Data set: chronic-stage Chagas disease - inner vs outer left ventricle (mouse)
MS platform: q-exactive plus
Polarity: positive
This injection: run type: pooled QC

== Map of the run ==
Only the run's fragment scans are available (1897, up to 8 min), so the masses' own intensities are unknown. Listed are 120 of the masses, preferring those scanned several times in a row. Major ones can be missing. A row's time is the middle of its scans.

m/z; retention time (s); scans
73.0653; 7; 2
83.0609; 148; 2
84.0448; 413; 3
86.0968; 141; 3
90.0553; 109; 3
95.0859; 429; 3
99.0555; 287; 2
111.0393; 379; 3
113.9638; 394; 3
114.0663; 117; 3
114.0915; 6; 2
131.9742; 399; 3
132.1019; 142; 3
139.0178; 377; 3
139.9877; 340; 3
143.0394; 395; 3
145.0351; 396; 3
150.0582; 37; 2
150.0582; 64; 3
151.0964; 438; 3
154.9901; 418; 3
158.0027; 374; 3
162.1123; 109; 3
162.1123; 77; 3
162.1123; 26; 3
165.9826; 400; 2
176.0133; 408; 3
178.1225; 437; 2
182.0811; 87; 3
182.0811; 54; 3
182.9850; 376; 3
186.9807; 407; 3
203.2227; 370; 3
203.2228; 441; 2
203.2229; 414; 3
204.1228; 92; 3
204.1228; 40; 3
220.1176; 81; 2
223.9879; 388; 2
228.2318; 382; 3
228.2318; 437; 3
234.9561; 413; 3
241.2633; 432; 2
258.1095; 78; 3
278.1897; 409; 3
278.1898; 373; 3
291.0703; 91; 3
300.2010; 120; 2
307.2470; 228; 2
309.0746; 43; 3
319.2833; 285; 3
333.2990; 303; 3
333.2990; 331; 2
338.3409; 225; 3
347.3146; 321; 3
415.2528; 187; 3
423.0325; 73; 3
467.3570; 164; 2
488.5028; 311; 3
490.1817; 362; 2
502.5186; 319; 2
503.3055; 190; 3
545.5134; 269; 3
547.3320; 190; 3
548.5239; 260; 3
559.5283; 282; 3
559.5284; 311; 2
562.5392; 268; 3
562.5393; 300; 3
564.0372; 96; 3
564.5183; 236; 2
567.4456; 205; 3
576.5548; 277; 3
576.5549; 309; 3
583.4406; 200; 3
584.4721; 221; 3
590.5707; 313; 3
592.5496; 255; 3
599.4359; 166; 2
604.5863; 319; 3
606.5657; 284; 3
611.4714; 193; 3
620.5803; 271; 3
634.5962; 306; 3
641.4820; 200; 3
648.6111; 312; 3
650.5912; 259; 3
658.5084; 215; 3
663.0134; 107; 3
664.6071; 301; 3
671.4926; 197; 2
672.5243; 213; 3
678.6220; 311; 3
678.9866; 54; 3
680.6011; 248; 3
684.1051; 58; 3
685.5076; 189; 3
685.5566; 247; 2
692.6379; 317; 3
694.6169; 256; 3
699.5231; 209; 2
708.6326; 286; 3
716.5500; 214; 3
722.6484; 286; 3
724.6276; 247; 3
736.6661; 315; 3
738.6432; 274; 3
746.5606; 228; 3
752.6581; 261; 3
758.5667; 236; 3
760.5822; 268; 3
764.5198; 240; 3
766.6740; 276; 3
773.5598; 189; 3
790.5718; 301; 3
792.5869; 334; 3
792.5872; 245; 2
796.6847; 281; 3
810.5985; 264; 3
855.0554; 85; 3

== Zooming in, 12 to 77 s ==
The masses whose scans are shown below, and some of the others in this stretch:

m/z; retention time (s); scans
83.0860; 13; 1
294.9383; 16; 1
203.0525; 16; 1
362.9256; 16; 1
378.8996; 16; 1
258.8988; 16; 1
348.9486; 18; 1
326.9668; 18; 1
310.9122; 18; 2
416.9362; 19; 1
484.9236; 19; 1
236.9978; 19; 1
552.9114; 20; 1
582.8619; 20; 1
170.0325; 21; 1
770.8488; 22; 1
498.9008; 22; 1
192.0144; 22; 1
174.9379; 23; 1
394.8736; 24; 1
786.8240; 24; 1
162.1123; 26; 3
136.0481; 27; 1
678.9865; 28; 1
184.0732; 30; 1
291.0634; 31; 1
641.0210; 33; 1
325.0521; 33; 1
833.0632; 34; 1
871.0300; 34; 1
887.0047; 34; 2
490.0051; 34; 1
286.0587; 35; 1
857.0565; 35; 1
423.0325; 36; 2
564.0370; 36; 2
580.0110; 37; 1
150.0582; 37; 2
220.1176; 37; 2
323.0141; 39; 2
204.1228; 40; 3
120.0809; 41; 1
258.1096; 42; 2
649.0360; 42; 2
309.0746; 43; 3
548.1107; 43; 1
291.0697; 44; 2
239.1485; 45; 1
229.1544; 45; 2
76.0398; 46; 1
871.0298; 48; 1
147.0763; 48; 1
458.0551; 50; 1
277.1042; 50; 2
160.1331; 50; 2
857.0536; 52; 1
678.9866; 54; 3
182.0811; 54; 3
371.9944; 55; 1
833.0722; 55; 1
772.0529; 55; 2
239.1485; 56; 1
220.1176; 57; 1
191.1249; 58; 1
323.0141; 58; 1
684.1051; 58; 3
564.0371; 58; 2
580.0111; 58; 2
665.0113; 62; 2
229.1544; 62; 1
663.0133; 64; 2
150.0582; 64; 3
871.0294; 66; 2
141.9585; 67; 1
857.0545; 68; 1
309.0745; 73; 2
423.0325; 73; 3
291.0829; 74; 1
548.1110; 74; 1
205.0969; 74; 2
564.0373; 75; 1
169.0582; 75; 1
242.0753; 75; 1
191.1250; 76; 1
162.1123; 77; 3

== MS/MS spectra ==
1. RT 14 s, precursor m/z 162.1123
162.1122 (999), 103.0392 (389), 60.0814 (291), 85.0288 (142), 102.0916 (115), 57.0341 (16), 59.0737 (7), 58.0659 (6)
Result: Assigned ions: 103.0392 C4H7O3+, 102.0916 C5H12NO+, 85.0288 C4H5O2+, 60.0814 C3H10N+, 57.0341 C3H5O+. Ion formula C7H16NO3+; adduct and structure open. (p = 1.00) Class: Organonitrogen compounds.

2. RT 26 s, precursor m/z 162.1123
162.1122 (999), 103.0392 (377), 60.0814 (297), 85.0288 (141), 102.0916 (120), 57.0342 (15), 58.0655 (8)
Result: Assigned ions: 103.0392 C4H7O3+, 60.0814 C3H10N+. Ion formula C7H16NO3+; adduct and structure open. (p = 1.00)

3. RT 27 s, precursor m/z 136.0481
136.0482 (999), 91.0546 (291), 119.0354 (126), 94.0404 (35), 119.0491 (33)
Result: Ion formula probably C4H7N3NaO+. This ion alone may not settle the call.

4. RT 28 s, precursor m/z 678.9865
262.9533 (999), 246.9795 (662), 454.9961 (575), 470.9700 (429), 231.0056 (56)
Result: Likely inorganic or metal-containing ion. (p = 0.80)

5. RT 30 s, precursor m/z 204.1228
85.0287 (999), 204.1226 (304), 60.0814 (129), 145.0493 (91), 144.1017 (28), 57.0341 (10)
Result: Fragments: 85.0287 C4H5O2+, 60.0814 C3H10N+. Ion formula C9H18NO4+; adduct and structure open. (p = 1.00) Class: Carboxylic acids and derivatives.

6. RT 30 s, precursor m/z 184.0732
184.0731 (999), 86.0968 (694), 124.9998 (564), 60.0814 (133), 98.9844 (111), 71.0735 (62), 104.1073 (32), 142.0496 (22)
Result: Losses: C3H9N (trimethylamine) to 124.9998, H3O4P (phosphoric acid) to 86.0968. Marker ions: 60.0814 protonated trimethylamine. [M]+ of Phosphocholine (C5H15NO4P); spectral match. C[N+](C)(C)CCOP(=O)(O)O. Compound class: Organonitrogen compounds.

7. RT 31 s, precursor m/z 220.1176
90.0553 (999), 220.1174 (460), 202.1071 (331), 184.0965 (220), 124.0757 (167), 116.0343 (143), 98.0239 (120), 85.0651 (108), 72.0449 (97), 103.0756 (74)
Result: Fragment formulas: 202.1071 C9H16NO4+, 90.0553 C3H8NO2+. Putatively pantothenic acid (C9H17NO5, [M+H]+): CC(C)(CO)C(O)C(=O)NCCC(=O)O. (Organic oxygen compounds / Organooxygen compounds)

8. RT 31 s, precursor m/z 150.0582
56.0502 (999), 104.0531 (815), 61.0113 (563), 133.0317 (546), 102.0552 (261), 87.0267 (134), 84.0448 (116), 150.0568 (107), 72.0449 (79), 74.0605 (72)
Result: Neutral losses: CH2O2 (formic acid (or H2O + CO)) to 104.0531. Neutral formula C5H11NO2S ([M+H]+); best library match Methionine, SMILES CSCCC(N)C(=O)O. Compound class: Carboxylic acids and derivatives.

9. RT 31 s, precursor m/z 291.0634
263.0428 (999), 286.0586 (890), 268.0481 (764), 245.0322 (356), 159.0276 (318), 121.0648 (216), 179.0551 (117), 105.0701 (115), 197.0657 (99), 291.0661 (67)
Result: By mass alone: 121.0648 C8H9O+, 105.0701 C8H9+.

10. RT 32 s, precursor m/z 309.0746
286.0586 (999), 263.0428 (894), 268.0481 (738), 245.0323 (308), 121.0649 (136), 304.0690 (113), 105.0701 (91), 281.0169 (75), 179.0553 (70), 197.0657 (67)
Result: By mass alone: 121.0649 C8H9O+, 105.0701 C8H9+.

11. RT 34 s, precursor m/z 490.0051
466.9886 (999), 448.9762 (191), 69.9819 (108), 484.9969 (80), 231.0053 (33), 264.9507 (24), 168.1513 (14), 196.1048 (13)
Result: Likely inorganic or metal-containing ion. (p = 0.80)

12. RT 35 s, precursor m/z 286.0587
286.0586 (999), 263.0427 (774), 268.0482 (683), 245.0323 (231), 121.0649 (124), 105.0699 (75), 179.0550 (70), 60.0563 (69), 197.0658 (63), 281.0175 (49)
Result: Mass differences fit H2O to 268.0482. By mass alone: 121.0649 C8H9O+, 105.0699 C8H9+.

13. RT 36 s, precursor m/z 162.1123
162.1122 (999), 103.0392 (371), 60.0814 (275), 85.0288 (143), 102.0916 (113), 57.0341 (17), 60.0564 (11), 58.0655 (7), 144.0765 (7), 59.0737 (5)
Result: Peaks explained: 103.0392 C4H7O3+, 60.0814 C3H10N+. Ion formula C7H16NO3+; adduct and structure open. (p = 1.00) Class: Organonitrogen compounds.

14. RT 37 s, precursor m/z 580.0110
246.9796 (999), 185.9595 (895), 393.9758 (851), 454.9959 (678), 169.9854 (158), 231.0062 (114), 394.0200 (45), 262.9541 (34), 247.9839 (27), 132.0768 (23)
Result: Likely inorganic or metal-containing ion. (p = 0.80)

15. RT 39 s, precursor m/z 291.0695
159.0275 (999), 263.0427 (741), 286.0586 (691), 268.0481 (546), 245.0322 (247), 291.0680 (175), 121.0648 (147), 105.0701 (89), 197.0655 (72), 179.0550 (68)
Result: Mass differences fit C5H8O4 to 159.0275. Assigned ions: 179.0550 C5H8N4NaO2+, 121.0648 C8H9O+, 105.0701 C8H9+. Ion formula probably C10H12N4NaO5+. Much of the strong signal is not assigned to this ion.

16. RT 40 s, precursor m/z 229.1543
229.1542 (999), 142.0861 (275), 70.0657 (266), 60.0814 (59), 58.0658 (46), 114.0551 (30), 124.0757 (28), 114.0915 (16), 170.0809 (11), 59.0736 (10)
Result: Fragment formulas: 142.0861 C7H12NO2+, 70.0657 C4H8N+, 60.0814 C3H10N+. Likely Tmap, CC(C(=O)N1CCCC1C(=O)[O-])[N+](C)(C)C (C11H21N2O3, [M]+). (p = 0.70). Class: Carboxylic acids and derivatives.
Chance of each structure for C11H20N2O3 [M]+: 0.70 Tmap, CC(C(=O)N1CCCC1C(=O)[O-])[N+](C)(C)C; 0.30 not listed

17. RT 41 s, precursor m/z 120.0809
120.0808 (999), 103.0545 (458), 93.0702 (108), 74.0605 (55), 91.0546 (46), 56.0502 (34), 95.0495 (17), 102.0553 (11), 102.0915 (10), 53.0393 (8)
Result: Fragments: 103.0545 C8H7+, 93.0702 C7H9+. Phenylethanolamine, C8H11NO, [M+H-H2O]+, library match (level 2). SMILES NCC(O)c1ccccc1. (Organic nitrogen compounds > Organonitrogen compounds)

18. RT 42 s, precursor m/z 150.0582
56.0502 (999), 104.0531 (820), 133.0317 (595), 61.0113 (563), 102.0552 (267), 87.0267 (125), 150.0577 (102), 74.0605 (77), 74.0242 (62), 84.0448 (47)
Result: Fragments: 133.0317 C5H9O2S+, 104.0531 C4H10NS+, 61.0113 C2H5S+, 56.0502 C3H6N+. [M+H]+, C5H11NO2S, CSCCC(N)C(=O)O, Methionine [level 2]. Belongs to Organic acids and derivatives > Carboxylic acids and derivatives.

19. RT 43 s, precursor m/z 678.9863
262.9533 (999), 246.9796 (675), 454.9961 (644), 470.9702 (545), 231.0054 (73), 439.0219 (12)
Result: Likely inorganic or metal-containing ion. (p = 0.80)

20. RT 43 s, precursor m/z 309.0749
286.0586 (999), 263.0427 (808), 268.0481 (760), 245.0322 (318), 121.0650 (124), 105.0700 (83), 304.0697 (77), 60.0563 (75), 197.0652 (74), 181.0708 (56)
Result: By mass alone: 121.0650 C8H9O+, 105.0700 C8H9+.

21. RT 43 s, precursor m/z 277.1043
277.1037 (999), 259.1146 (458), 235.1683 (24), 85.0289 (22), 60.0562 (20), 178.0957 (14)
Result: Ion formula probably C10H22KO6+. This ion alone may not settle the call.

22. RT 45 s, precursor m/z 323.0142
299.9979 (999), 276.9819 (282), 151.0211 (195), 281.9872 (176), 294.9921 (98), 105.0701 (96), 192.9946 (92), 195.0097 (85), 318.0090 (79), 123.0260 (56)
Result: Probably not a sample metabolite as such: iron adduct ion, FeC12H15N2O3S+. (p = 0.56)

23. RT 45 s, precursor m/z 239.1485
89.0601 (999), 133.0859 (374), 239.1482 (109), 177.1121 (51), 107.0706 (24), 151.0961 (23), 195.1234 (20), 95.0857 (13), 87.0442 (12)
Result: Likely pentaethylene glycol, OCCOCCOCCOCCOCCO (C10H22O6, [M+H]+). (p = 0.90). Class: Organooxygen compounds.
Chance of each structure for C10H22O6 [M+H]+: 0.90 pentaethylene glycol, OCCOCCOCCOCCOCCO; 0.10 not listed

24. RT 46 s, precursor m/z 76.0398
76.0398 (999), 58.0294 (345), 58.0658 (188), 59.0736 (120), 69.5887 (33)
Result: Mass differences fit H2O to 58.0294. Ion formula probably C2H6NO2+. (p = 0.83).
Chance of each structure for C2H5NO2 [M+H]+: 0.18 Glycine, NCC(=O)O; 0.10 2-hydroxyacetamide, NC(=O)CO; 0.05 2-aminooxiran-2-ol, NC1(O)CO1; 0.04 3-aminooxiran-2-ol, NC1OC1O; 0.04 Acetohydroxamic acid, CC(=O)NO; 0.59 not listed

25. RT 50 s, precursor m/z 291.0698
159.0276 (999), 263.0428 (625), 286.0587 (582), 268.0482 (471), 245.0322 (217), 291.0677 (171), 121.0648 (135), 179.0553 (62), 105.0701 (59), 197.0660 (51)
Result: Mass differences fit C5H8O4 to 159.0276. Fragment formulas: 121.0648 C8H9O+, 105.0701 C8H9+. Ion formula probably C10H12N4NaO5+. Much of the strong signal is not assigned to this ion.

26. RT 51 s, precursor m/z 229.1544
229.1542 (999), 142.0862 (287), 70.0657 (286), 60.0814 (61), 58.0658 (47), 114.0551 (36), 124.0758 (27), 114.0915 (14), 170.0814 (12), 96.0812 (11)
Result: Assigned ions: 142.0862 C7H12NO2+, 70.0657 C4H8N+. Likely Tmap, CC(C(=O)N1CCCC1C(=O)[O-])[N+](C)(C)C (C11H21N2O3, [M]+). (p = 0.70). Class: Carboxylic acids and derivatives.
Chance of each structure for C11H20N2O3 [M]+: 0.70 Tmap, CC(C(=O)N1CCCC1C(=O)[O-])[N+](C)(C)C; 0.30 not listed

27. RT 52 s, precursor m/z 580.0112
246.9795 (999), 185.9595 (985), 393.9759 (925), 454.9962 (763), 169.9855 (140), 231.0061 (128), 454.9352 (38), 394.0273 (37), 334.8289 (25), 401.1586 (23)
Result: Likely inorganic or metal-containing ion. (p = 0.80)

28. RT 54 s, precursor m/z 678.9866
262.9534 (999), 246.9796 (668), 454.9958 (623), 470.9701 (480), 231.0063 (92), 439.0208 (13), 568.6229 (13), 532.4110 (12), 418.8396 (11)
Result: Likely inorganic or metal-containing ion. (p = 0.80)

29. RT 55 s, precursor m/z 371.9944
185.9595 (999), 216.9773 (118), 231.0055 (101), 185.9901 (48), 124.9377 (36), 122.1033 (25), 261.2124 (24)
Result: Likely inorganic or metal-containing ion. (p = 0.65)

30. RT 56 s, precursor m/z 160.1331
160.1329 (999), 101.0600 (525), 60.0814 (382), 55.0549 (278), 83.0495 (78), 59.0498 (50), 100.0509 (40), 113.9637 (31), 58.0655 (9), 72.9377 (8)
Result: Fragments: 101.0600 C5H9O2+, 60.0814 C3H10N+. Ion formula C8H18NO2+; adduct and structure open. (p = 1.00)

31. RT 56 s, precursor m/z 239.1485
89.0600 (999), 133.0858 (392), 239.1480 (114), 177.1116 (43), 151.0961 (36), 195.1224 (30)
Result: Likely pentaethylene glycol, OCCOCCOCCOCCOCCO (C10H22O6, [M+H]+). (p = 0.90). Class: Organooxygen compounds.
Chance of each structure for C10H22O6 [M+H]+: 0.90 pentaethylene glycol, OCCOCCOCCOCCOCCO; 0.10 not listed

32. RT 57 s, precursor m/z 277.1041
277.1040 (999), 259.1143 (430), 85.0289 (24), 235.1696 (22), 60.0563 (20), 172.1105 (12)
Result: Ion formula probably C10H22KO6+. This ion alone may not settle the call.

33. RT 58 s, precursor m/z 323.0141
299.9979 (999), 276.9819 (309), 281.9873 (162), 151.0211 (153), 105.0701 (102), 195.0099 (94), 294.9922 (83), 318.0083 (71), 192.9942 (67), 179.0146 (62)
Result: Probably not a sample metabolite as such: iron adduct ion, FeC12H15N2O3S+. (p = 0.56)

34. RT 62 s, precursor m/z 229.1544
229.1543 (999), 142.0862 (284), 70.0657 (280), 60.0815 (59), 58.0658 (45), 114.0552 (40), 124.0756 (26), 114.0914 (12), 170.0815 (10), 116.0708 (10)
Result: Fragment formulas: 142.0862 C7H12NO2+, 70.0657 C4H8N+, 60.0815 C3H10N+. Likely Tmap, CC(C(=O)N1CCCC1C(=O)[O-])[N+](C)(C)C (C11H21N2O3, [M]+). (p = 0.70). Class: Carboxylic acids and derivatives.
Chance of each structure for C11H20N2O3 [M]+: 0.70 Tmap, CC(C(=O)N1CCCC1C(=O)[O-])[N+](C)(C)C; 0.30 not listed

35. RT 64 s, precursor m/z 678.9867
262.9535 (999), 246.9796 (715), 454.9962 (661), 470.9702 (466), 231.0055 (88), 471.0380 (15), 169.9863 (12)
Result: Likely inorganic or metal-containing ion. (p = 0.80)

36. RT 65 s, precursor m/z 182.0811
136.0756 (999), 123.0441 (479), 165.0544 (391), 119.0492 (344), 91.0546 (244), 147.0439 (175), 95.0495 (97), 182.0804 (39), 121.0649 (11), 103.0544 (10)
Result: Peaks explained: 165.0544 C9H9O3+, 136.0756 C8H10NO+, 123.0441 C7H7O2+, 119.0492 C8H7O+. Ion formula C9H12NO3+; adduct and structure open. (p = 1.00) Class: Carboxylic acids and derivatives.

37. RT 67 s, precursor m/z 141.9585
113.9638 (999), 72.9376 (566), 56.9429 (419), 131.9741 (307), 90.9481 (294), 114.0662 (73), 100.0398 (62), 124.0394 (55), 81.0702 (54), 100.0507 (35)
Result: Likely inorganic or metal-containing ion. (p = 0.80)

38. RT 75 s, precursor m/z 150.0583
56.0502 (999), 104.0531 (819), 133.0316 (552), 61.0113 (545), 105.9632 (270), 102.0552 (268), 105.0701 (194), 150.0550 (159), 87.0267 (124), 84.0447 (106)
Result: Losses: H3N (ammonia) to 133.0316, CH2O2 (formic acid (or H2O + CO)) to 104.0531, CH4S (methanethiol) to 102.0552. [M+H]+ of Methionine (C5H11NO2S); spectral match. OC(=O)C(N)CCSC. Compound class: Organic acids and derivatives > Carboxylic acids and derivatives.

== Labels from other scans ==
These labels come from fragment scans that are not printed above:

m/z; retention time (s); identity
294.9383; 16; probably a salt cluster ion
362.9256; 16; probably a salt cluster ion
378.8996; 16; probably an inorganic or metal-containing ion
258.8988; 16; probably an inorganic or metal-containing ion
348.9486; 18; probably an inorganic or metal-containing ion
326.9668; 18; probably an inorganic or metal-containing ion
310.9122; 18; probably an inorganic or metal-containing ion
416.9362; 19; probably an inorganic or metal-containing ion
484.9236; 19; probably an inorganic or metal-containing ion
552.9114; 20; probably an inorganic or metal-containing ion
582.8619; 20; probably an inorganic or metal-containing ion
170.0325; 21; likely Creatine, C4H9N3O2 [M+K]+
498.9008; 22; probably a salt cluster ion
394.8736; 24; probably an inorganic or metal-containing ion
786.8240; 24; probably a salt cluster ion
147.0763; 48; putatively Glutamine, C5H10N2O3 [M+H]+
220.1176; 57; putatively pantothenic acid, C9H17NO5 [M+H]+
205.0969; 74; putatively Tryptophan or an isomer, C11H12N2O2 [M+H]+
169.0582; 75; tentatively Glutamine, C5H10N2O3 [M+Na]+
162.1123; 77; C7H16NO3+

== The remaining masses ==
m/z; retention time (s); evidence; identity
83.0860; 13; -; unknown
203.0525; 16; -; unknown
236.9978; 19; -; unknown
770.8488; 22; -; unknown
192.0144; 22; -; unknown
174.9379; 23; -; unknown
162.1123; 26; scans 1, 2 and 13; C7H16NO3+
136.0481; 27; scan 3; tentatively C4H7N3NaO+
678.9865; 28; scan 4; probably an inorganic or metal-containing ion
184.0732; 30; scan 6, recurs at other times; putatively Phosphocholine, C5H15NO4P [M]+ (perhaps background, or a peak's tail)
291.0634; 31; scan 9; unknown
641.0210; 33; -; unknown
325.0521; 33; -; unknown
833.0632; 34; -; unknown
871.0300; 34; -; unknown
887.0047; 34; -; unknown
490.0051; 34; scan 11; probably an inorganic or metal-containing ion
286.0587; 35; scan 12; unknown
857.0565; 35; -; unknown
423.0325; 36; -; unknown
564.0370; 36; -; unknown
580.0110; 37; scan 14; probably an inorganic or metal-containing ion
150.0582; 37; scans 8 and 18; putatively Methionine, C5H11NO2S [M+H]+
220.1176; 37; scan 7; putatively pantothenic acid, C9H17NO5 [M+H]+
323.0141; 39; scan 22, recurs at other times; probably an iron adduct ion (perhaps background, or a peak's tail)
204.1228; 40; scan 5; C9H18NO4+
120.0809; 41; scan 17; putatively Phenylethanolamine, C8H11NO [M+H-H2O]+
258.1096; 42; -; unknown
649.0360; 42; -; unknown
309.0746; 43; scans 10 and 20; unknown
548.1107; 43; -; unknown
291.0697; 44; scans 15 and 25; tentatively C10H12N4NaO5+ (the spectrum may be mixed)
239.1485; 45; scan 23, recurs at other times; likely pentaethylene glycol, C10H22O6 [M+H]+, usually a lab contaminant (perhaps background, or a peak's tail)
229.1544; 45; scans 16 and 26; likely Tmap, C11H21N2O3 [M]+
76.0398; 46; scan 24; tentatively C2H6NO2+
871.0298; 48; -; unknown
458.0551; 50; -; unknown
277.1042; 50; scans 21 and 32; tentatively C10H22KO6+
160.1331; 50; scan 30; C8H18NO2+
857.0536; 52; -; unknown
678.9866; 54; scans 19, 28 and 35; probably an inorganic or metal-containing ion
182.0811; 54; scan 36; C9H12NO3+
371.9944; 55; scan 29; probably an inorganic or metal-containing ion
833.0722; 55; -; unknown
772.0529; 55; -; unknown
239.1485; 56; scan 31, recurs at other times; likely pentaethylene glycol, C10H22O6 [M+H]+, usually a lab contaminant (perhaps background, or a peak's tail)
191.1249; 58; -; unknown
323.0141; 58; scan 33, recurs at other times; probably an iron adduct ion (perhaps background, or a peak's tail)
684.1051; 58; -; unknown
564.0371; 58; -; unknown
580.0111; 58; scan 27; probably an inorganic or metal-containing ion
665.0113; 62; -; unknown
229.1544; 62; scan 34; likely Tmap, C11H21N2O3 [M]+
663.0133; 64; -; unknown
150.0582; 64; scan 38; putatively Methionine, C5H11NO2S [M+H]+
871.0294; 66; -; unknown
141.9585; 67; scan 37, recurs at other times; probably an inorganic or metal-containing ion (perhaps background, or a peak's tail)
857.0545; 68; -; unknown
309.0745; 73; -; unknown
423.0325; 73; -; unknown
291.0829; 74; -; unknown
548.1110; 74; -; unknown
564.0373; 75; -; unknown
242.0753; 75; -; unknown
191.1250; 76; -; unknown